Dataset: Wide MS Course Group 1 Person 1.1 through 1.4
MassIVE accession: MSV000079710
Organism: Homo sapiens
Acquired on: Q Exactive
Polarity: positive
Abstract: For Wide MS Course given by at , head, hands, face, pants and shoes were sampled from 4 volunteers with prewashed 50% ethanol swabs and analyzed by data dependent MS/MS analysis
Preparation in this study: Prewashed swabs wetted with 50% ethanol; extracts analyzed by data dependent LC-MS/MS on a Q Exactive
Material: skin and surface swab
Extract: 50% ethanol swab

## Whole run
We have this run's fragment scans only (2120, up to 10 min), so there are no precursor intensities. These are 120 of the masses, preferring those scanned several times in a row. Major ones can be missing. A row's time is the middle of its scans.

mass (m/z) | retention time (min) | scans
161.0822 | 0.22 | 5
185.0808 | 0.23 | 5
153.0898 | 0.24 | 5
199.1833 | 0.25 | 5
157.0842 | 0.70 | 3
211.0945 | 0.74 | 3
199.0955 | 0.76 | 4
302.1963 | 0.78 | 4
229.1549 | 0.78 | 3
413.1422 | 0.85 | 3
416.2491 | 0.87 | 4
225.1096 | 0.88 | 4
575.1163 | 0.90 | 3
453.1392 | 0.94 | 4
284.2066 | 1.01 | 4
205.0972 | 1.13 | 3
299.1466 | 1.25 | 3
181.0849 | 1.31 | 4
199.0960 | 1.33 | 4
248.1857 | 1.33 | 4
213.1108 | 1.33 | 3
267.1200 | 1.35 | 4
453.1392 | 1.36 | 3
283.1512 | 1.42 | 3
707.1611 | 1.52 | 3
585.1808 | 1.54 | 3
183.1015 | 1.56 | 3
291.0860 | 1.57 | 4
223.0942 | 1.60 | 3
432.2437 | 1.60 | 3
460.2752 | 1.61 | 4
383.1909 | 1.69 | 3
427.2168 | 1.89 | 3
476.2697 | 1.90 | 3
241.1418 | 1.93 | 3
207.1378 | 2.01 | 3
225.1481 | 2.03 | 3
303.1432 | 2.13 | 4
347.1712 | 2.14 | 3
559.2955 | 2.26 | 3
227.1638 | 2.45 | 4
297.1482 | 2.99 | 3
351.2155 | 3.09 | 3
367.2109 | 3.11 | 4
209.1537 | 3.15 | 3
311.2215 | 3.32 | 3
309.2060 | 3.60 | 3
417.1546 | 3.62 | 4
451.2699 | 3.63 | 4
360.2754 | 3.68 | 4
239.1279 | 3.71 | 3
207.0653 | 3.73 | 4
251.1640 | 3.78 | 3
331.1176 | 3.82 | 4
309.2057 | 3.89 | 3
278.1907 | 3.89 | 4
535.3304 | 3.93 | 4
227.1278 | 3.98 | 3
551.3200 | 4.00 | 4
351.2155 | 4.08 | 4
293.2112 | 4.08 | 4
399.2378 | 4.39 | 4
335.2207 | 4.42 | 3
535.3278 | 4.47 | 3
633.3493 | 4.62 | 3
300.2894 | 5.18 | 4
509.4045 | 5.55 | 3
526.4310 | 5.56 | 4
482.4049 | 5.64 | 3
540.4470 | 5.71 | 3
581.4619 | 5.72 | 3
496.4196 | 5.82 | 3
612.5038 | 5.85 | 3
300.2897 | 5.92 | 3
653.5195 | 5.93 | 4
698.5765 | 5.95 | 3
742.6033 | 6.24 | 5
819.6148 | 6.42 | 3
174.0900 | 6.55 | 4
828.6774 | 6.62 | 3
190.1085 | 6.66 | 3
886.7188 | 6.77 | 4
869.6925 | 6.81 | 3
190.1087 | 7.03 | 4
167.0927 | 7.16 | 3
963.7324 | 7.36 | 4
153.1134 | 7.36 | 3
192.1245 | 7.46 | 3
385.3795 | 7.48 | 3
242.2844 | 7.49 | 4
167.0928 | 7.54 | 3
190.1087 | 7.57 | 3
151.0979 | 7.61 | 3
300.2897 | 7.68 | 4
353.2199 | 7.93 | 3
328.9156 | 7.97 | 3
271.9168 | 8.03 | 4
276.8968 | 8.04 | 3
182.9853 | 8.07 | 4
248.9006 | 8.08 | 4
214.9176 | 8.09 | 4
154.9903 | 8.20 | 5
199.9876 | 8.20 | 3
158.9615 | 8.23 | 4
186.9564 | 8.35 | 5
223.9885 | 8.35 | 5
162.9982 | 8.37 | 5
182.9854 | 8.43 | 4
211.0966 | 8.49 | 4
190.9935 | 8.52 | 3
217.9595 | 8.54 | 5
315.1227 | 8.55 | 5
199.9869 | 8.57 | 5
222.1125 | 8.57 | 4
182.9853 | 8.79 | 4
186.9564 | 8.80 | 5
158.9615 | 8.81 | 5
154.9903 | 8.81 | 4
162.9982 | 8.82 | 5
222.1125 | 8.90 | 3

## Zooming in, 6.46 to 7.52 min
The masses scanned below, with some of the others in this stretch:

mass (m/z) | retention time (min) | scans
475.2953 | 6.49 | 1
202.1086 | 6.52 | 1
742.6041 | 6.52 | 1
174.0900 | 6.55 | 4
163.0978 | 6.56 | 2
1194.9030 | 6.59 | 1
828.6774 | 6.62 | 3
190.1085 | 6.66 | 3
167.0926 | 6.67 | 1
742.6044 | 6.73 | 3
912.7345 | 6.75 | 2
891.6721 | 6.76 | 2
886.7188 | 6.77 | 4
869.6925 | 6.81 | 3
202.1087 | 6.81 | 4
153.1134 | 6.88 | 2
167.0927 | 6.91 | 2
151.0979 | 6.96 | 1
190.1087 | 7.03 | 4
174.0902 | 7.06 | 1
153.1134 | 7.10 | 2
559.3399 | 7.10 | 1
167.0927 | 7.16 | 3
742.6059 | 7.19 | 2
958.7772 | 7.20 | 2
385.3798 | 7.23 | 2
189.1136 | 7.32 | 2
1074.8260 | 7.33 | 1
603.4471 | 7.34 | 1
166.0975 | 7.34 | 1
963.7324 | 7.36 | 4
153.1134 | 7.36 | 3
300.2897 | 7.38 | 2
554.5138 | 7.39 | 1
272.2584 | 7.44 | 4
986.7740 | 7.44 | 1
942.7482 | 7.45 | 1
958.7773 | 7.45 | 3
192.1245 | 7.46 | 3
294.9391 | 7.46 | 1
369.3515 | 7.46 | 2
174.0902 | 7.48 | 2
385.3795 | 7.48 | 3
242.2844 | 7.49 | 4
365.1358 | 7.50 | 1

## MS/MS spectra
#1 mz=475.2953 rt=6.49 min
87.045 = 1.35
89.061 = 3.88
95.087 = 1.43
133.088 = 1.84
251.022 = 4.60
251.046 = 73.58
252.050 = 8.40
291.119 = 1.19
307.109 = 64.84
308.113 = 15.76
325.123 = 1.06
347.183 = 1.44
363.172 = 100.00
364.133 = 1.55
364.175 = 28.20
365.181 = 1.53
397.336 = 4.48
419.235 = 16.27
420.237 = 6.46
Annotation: C28H44O4P+; most likely C28H43O4P as [M+H]+. No structure assigned.
Fragment ions:
  251.046 C12H12O4P+
  307.109 C16H20O4P+
  363.172 C20H28O4P+
  419.235 C24H36O4P+ loss of C4H8

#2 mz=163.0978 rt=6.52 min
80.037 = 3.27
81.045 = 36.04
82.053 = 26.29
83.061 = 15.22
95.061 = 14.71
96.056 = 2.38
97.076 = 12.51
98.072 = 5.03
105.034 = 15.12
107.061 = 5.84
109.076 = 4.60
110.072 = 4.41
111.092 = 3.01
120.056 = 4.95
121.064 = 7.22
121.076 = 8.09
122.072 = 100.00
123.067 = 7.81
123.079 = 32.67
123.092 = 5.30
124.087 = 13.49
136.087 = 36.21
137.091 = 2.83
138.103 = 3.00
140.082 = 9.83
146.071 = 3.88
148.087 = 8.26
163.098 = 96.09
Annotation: Ion formula C8H11N4+; adduct and structure open.
Fragment ions:
  81.045 C4H5N2+ loss of C4H6N2
  83.061 C4H7N2+ loss of C4H4N2
  95.061 C5H7N2+ loss of C3H4N2
  97.076 C5H9N2+ loss of C3H2N2
  98.072 C4H8N3+ loss of C4H3N
  107.061 C6H7N2+ loss of C2H4N2
  109.076 C6H9N2+ loss of C2H2N2
  110.072 C5H8N3+ loss of C3H3N
  120.056 C6H6N3+ loss of C2H5N
  121.076 C7H9N2+ loss of CH2N2
  122.072 C6H8N3+ loss of C2H3N
  123.067 C5H7N4+ loss of C3H4
  123.079 C6H9N3+•
  123.092 C7H11N2+ loss of CN2
  124.087 C6H10N3+ loss of C2HN
  136.087 C7H10N3+ loss of HCN
  163.098 precursor

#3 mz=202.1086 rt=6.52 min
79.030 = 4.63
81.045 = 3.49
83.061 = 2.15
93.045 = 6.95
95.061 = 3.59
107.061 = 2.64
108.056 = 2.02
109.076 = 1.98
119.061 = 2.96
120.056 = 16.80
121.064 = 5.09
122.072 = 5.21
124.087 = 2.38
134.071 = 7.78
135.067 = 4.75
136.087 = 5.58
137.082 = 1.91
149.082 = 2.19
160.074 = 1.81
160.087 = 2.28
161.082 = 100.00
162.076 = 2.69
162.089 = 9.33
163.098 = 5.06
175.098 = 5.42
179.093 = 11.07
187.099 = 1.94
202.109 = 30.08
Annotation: Ion formula C10H12N5+; adduct and structure open.
Fragment ions:
  79.030 C4H3N2+
  93.045 C5H5N2+
  120.056 C6H6N3+ loss of C4H6N2
  122.072 C6H8N3+ loss of C4H4N2
  134.071 C7H8N3+ loss of C3H4N2
  135.067 C6H7N4+ loss of C4H5N
  136.087 C7H10N3+ loss of C3H2N2
  161.082 C8H9N4+ loss of C2H3N
  163.098 C8H11N4+ loss of C2HN
  175.098 C9H11N4+ loss of HCN
  202.109 precursor

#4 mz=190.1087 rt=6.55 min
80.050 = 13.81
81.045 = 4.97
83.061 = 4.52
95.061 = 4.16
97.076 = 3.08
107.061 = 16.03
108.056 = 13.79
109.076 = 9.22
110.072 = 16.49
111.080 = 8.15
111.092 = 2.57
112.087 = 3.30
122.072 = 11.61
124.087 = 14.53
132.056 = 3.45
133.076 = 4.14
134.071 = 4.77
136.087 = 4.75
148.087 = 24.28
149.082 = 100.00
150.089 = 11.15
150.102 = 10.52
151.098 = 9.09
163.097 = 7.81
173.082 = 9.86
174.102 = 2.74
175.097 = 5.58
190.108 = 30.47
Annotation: Ion formula C9H12N5+; adduct and structure open.
Fragment ions:
  80.050 C5H6N+
  81.045 C4H5N2+
  83.061 C4H7N2+
  95.061 C5H7N2+ loss of C4H5N3
  107.061 C6H7N2+ loss of C3H5N3
  108.056 C5H6N3+ loss of C4H6N2
  109.076 C6H9N2+ loss of C3H3N3
  110.072 C5H8N3+ loss of C4H4N2
  122.072 C6H8N3+ loss of C3H4N2
  124.087 C6H10N3+ loss of C3H2N2
  133.076 C8H9N2+ loss of CH3N3
  134.071 C7H8N3+ loss of C2H4N2
  136.087 C7H10N3+ loss of C2H2N2
  148.087 C8H10N3+ loss of CH2N2
  149.082 C7H9N4+ loss of C2H3N
  150.102 C8H12N3+ loss of CN2
  151.098 C7H11N4+ loss of C2HN
  163.097 C8H11N4+ loss of HCN
  173.082 C9H9N4+ loss of NH3
  190.108 precursor

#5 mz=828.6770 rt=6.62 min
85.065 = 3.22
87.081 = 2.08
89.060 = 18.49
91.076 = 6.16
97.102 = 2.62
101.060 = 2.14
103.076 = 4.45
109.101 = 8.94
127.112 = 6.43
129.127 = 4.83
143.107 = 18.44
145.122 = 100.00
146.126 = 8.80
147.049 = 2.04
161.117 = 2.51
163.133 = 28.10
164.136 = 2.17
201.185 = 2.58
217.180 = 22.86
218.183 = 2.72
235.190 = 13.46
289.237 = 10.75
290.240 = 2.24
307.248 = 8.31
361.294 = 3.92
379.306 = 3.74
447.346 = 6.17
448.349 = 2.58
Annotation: Fragments with one fitting formula: 163.133 C8H19O3+, 145.122 C8H17O2+, 143.107 C8H15O2+, 127.112 C8H15O+, 109.101 C8H13+, 91.076 C4H11O2+, 89.060 C4H9O2+.

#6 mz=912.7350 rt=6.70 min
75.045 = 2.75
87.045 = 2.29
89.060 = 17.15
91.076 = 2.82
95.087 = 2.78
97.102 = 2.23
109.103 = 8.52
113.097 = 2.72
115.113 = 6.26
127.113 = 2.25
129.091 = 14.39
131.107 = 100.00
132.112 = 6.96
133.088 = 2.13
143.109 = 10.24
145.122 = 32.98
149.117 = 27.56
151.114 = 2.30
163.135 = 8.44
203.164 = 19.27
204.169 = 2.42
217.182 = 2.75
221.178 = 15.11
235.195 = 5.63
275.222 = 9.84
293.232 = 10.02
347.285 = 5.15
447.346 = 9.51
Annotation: Fragments with one fitting formula: 149.117 C7H17O3+, 145.122 C8H17O2+, 131.107 C7H15O2+, 129.091 C7H13O2+, 89.060 C4H9O2+.

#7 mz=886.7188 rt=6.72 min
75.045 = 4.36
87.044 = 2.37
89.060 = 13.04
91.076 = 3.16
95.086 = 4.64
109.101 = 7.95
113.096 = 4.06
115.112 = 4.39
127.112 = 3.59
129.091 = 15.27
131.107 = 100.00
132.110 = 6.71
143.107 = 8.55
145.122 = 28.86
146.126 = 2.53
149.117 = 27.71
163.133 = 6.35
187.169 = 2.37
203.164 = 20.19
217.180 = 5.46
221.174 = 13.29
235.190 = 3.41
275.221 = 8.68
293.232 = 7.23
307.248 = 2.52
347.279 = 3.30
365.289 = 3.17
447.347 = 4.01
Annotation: Fragments with one fitting formula: 163.133 C8H19O3+, 149.117 C7H17O3+, 131.107 C7H15O2+, 129.091 C7H13O2+, 109.101 C8H13+, 89.060 C4H9O2+.

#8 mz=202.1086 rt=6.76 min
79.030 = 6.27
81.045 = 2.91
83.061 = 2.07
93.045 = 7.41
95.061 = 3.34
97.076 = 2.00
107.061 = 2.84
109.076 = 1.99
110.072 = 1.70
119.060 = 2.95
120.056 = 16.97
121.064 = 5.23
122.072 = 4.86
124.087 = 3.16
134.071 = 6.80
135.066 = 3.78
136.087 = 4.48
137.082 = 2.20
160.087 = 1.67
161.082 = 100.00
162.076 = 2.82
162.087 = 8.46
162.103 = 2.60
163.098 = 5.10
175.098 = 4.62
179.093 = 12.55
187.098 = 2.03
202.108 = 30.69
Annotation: Ion formula C10H12N5+; adduct and structure open.
Fragment ions:
  79.030 C4H3N2+
  93.045 C5H5N2+
  120.056 C6H6N3+ loss of C4H6N2
  122.072 C6H8N3+ loss of C4H4N2
  134.071 C7H8N3+ loss of C3H4N2
  136.087 C7H10N3+ loss of C3H2N2
  161.082 C8H9N4+ loss of C2H3N
  163.098 C8H11N4+ loss of C2HN
  175.098 C9H11N4+ loss of HCN
  202.108 precursor

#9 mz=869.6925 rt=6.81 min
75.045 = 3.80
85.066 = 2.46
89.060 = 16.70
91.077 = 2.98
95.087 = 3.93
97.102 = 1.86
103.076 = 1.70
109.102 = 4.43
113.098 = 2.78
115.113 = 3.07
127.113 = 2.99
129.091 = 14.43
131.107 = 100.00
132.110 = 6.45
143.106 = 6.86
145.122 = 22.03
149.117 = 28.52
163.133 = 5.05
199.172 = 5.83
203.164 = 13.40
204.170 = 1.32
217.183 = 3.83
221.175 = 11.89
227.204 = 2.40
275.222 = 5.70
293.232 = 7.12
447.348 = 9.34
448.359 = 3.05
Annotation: Fragments with one fitting formula: 163.133 C8H19O3+, 149.117 C7H17O3+, 145.122 C8H17O2+, 131.107 C7H15O2+, 129.091 C7H13O2+, 89.060 C4H9O2+.

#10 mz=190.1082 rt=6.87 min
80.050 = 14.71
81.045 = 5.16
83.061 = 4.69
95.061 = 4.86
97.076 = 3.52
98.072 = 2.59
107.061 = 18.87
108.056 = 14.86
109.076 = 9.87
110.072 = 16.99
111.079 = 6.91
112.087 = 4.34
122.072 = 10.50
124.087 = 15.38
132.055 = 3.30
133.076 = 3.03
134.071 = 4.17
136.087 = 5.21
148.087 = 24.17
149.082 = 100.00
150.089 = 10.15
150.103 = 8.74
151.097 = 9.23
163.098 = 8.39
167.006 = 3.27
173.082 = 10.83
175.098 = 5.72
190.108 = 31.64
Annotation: Ion formula C9H12N5+; adduct and structure open.
Fragment ions:
  80.050 C5H6N+
  81.045 C4H5N2+
  83.061 C4H7N2+
  95.061 C5H7N2+ loss of C4H5N3
  107.061 C6H7N2+ loss of C3H5N3
  108.056 C5H6N3+ loss of C4H6N2
  109.076 C6H9N2+ loss of C3H3N3
  110.072 C5H8N3+ loss of C4H4N2
  112.087 C5H10N3+ loss of C4H2N2
  122.072 C6H8N3+ loss of C3H4N2
  124.087 C6H10N3+ loss of C3H2N2
  134.071 C7H8N3+ loss of C2H4N2
  136.087 C7H10N3+ loss of C2H2N2
  148.087 C8H10N3+ loss of CH2N2
  149.082 C7H9N4+ loss of C2H3N
  150.103 C8H12N3+ loss of CN2
  151.097 C7H11N4+ loss of C2HN
  163.098 C8H11N4+ loss of HCN
  173.082 C9H9N4+ loss of NH3
  190.108 precursor

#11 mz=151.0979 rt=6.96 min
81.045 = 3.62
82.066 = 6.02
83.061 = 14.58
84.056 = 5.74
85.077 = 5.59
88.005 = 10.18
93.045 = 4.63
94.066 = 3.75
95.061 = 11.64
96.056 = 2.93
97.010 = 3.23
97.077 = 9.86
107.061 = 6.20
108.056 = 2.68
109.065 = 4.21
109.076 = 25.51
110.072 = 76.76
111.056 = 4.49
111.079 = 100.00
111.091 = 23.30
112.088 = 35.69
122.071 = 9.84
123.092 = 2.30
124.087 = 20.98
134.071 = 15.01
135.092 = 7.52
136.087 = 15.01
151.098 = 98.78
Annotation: Ion formula C7H11N4+; adduct and structure open.
Fragment ions:
  82.066 C5H8N+ loss of C2H3N3
  83.061 C4H7N2+ loss of C3H4N2
  84.056 C3H6N3+ loss of C4H5N
  85.077 C4H9N2+ loss of C3H2N2
  93.045 C5H5N2+ loss of C2H6N2
  95.061 C5H7N2+ loss of C2H4N2
  97.077 C5H9N2+ loss of C2H2N2
  107.061 C6H7N2+ loss of CH4N2
  109.076 C6H9N2+ loss of CH2N2
  110.072 C5H8N3+ loss of C2H3N
  111.091 C6H11N2+ loss of CN2
  112.088 C5H10N3+ loss of C2HN
  122.071 C6H8N3+ loss of CH3N
  124.087 C6H10N3+ loss of HCN
  134.071 C7H8N3+ loss of NH3
  151.098 precursor

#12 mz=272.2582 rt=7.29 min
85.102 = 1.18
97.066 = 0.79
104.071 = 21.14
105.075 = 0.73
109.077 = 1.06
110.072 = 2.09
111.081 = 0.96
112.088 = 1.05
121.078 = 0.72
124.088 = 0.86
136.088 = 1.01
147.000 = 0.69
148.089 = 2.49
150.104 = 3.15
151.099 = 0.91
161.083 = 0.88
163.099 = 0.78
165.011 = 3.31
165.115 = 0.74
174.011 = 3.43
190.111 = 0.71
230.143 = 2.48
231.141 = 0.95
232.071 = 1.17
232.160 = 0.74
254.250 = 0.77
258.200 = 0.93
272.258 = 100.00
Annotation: Ranked ion formulas (unconfirmed): C16H34NO2+, score 0.66. If right, neutral C16H33NO2, [M+H]+. If C16H34NO2+: assigned product ions: 111.081 C7H11O+, 104.071 C4H10NO2+, 85.102 C6H13+.

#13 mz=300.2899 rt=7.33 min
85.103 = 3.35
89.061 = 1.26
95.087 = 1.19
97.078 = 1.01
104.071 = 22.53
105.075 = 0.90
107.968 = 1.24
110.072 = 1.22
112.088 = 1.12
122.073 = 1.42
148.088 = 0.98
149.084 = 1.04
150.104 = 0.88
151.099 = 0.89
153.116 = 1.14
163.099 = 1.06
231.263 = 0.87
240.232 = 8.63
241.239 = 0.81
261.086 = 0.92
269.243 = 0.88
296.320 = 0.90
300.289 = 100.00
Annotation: Ion formula probably C18H38NO2+.
Fragment ions:
  104.071 C4H10NO2+
  240.232 C15H30NO+ loss of C3H8O
  300.289 precursor

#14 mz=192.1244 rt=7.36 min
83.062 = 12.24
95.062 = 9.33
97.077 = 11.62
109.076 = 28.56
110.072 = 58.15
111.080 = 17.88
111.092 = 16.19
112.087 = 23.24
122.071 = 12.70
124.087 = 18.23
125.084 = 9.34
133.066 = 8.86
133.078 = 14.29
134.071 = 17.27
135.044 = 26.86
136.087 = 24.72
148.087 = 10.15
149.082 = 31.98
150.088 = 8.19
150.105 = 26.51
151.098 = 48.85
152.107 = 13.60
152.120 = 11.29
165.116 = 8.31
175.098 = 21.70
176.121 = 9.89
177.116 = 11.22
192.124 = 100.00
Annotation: Ion formula C9H14N5+; adduct and structure open.
Fragment ions:
  97.077 C5H9N2+ loss of C4H5N3
  109.076 C6H9N2+ loss of C3H5N3
  110.072 C5H8N3+ loss of C4H6N2
  111.092 C6H11N2+ loss of C3H3N3
  112.087 C5H10N3+ loss of C4H4N2
  122.071 C6H8N3+ loss of C3H6N2
  124.087 C6H10N3+ loss of C3H4N2
  134.071 C7H8N3+ loss of C2H6N2
  136.087 C7H10N3+ loss of C2H4N2
  148.087 C8H10N3+ loss of CH4N2
  149.082 C7H9N4+ loss of C2H5N
  151.098 C7H11N4+ loss of C2H3N
  175.098 C9H11N4+ loss of NH3
  192.124 precursor

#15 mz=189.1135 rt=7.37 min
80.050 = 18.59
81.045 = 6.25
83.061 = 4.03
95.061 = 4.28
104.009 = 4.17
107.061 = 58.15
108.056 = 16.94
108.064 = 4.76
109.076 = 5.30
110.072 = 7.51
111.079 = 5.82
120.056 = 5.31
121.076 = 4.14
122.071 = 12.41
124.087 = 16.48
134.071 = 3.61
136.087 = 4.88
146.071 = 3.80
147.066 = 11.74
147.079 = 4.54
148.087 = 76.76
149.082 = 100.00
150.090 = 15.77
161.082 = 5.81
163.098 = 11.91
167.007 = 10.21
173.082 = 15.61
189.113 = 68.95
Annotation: Ion formula probably C10H13N4+.
Fragment ions:
  80.050 C5H6N+
  81.045 C4H5N2+
  83.061 C4H7N2+
  95.061 C5H7N2+ loss of C5H6N2
  107.061 C6H7N2+ loss of C4H6N2
  108.056 C5H6N3+ loss of C5H7N
  109.076 C6H9N2+ loss of C4H4N2
  110.072 C5H8N3+ loss of C5H5N
  120.056 C6H6N3+ loss of C4H7N
  121.076 C7H9N2+ loss of C3H4N2
  122.071 C6H8N3+ loss of C4H5N
  124.087 C6H10N3+ loss of C4H3N
  136.087 C7H10N3+ loss of C3H3N
  147.066 C7H7N4+ loss of C3H6
  148.087 C8H10N3+ loss of C2H3N
  149.082 C7H9N4+ loss of C3H4
  150.090 C7H10N4+•
  161.082 C8H9N4+ loss of C2H4
  163.098 C8H11N4+ loss of C2H2
  173.082 C9H9N4+ loss of CH4
  189.113 precursor

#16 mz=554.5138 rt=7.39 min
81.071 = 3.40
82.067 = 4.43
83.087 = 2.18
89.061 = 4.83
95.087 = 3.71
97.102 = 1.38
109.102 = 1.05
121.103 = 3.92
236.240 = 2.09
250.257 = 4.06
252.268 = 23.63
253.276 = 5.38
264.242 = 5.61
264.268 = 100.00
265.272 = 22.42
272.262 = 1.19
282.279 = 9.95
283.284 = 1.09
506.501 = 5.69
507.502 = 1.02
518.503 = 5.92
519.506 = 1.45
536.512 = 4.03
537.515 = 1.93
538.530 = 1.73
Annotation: Ion formula probably C34H68NO4+. The call may need more than this one scan.
Fragment ions:
  252.268 C17H34N+
  264.268 C18H34N+
  282.279 C18H36NO+

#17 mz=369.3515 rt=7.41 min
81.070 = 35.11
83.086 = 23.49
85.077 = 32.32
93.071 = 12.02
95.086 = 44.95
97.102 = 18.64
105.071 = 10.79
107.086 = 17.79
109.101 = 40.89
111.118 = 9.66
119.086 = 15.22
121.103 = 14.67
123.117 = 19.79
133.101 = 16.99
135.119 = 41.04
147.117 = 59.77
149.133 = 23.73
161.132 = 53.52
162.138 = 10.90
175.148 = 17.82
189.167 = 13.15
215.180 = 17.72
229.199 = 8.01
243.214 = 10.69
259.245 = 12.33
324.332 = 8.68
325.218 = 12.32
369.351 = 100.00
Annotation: Ion formula C27H45+; adduct and structure open.
Fragment ions:
  81.070 C6H9+
  83.086 C6H11+
  95.086 C7H11+
  97.102 C7H13+
  107.086 C8H11+
  109.101 C8H13+
  119.086 C9H11+
  123.117 C9H15+
  133.101 C10H13+
  147.117 C11H15+
  149.133 C11H17+
  161.132 C12H17+
  175.148 C13H19+
  215.180 C16H23+
  369.351 precursor

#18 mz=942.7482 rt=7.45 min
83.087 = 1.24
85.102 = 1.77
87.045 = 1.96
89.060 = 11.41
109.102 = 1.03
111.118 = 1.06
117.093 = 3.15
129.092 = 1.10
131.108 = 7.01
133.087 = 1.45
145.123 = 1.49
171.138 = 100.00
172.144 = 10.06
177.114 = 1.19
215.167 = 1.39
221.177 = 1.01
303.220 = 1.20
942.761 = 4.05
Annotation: Ion formula probably C50H104NO14+.
Fragment ions:
  171.138 C10H19O2+

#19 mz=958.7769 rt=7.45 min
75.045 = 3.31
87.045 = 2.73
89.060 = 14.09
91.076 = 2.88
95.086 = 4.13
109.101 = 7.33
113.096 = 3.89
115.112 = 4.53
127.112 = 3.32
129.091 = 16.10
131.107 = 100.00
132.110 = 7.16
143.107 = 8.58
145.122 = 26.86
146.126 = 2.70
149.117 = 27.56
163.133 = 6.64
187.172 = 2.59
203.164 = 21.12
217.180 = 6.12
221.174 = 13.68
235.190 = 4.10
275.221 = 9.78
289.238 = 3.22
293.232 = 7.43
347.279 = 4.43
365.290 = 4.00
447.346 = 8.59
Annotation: Fragments with one fitting formula: 163.133 C8H19O3+, 149.117 C7H17O3+, 143.107 C8H15O2+, 131.107 C7H15O2+, 129.091 C7H13O2+, 109.101 C8H13+, 89.060 C4H9O2+.

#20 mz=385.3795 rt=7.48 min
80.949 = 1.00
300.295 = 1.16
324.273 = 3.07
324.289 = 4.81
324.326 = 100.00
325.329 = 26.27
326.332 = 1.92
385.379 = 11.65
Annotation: C23H49N2O2+; most likely C23H48N2O2 as [M+H]+. No structure assigned.
Fragment ions:
  324.326 C21H42NO+ loss of C2H7NO
  385.379 precursor
Candidates for C23H48N2O2 [M+H]+, with the chance of each:
  N,N-dimethyl-3-(octadecanoylamino)propan-1-amine oxide, CCCCCCCCCCCCCCCCCC(=O)NCCC[N+](C)(C)[O-]: 0.49
  something else: 0.51

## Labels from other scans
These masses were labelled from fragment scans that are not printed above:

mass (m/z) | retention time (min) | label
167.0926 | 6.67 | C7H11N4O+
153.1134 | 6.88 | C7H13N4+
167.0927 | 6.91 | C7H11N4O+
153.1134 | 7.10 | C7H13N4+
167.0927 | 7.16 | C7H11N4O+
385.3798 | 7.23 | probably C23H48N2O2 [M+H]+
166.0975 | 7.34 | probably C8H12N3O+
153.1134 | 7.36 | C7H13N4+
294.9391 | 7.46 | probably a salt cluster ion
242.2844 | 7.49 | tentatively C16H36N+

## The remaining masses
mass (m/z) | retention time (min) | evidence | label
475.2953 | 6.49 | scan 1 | probably C28H43O4P [M+H]+
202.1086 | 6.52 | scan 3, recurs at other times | C10H12N5+ (perhaps background, or a peak's tail)
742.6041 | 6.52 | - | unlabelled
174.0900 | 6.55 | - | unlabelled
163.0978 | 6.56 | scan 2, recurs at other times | C8H11N4+ (perhaps background, or a peak's tail)
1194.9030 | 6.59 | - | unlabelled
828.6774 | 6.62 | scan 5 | unlabelled
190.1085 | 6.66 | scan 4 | C9H12N5+
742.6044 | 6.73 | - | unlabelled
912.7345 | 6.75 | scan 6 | unlabelled
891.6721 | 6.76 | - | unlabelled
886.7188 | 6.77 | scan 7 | unlabelled
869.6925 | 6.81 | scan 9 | unlabelled
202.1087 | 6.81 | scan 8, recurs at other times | C10H12N5+ (perhaps background, or a peak's tail)
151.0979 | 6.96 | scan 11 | C7H11N4+
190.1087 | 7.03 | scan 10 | C9H12N5+
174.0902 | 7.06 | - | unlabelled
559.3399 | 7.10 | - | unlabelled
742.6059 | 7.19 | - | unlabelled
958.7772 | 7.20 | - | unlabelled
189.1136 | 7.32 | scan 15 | tentatively C10H13N4+
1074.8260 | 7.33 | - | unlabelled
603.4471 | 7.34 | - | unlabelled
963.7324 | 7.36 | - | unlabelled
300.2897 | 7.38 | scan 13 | tentatively C18H38NO2+
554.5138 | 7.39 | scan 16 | tentatively C34H68NO4+
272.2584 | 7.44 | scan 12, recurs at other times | unlabelled (perhaps background, or a peak's tail)
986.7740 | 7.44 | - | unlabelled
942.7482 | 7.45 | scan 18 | tentatively C50H104NO14+
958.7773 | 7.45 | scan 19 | unlabelled
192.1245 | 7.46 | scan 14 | C9H14N5+
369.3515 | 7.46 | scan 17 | C27H45+
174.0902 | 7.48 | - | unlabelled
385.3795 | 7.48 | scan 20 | probably C23H48N2O2 [M+H]+
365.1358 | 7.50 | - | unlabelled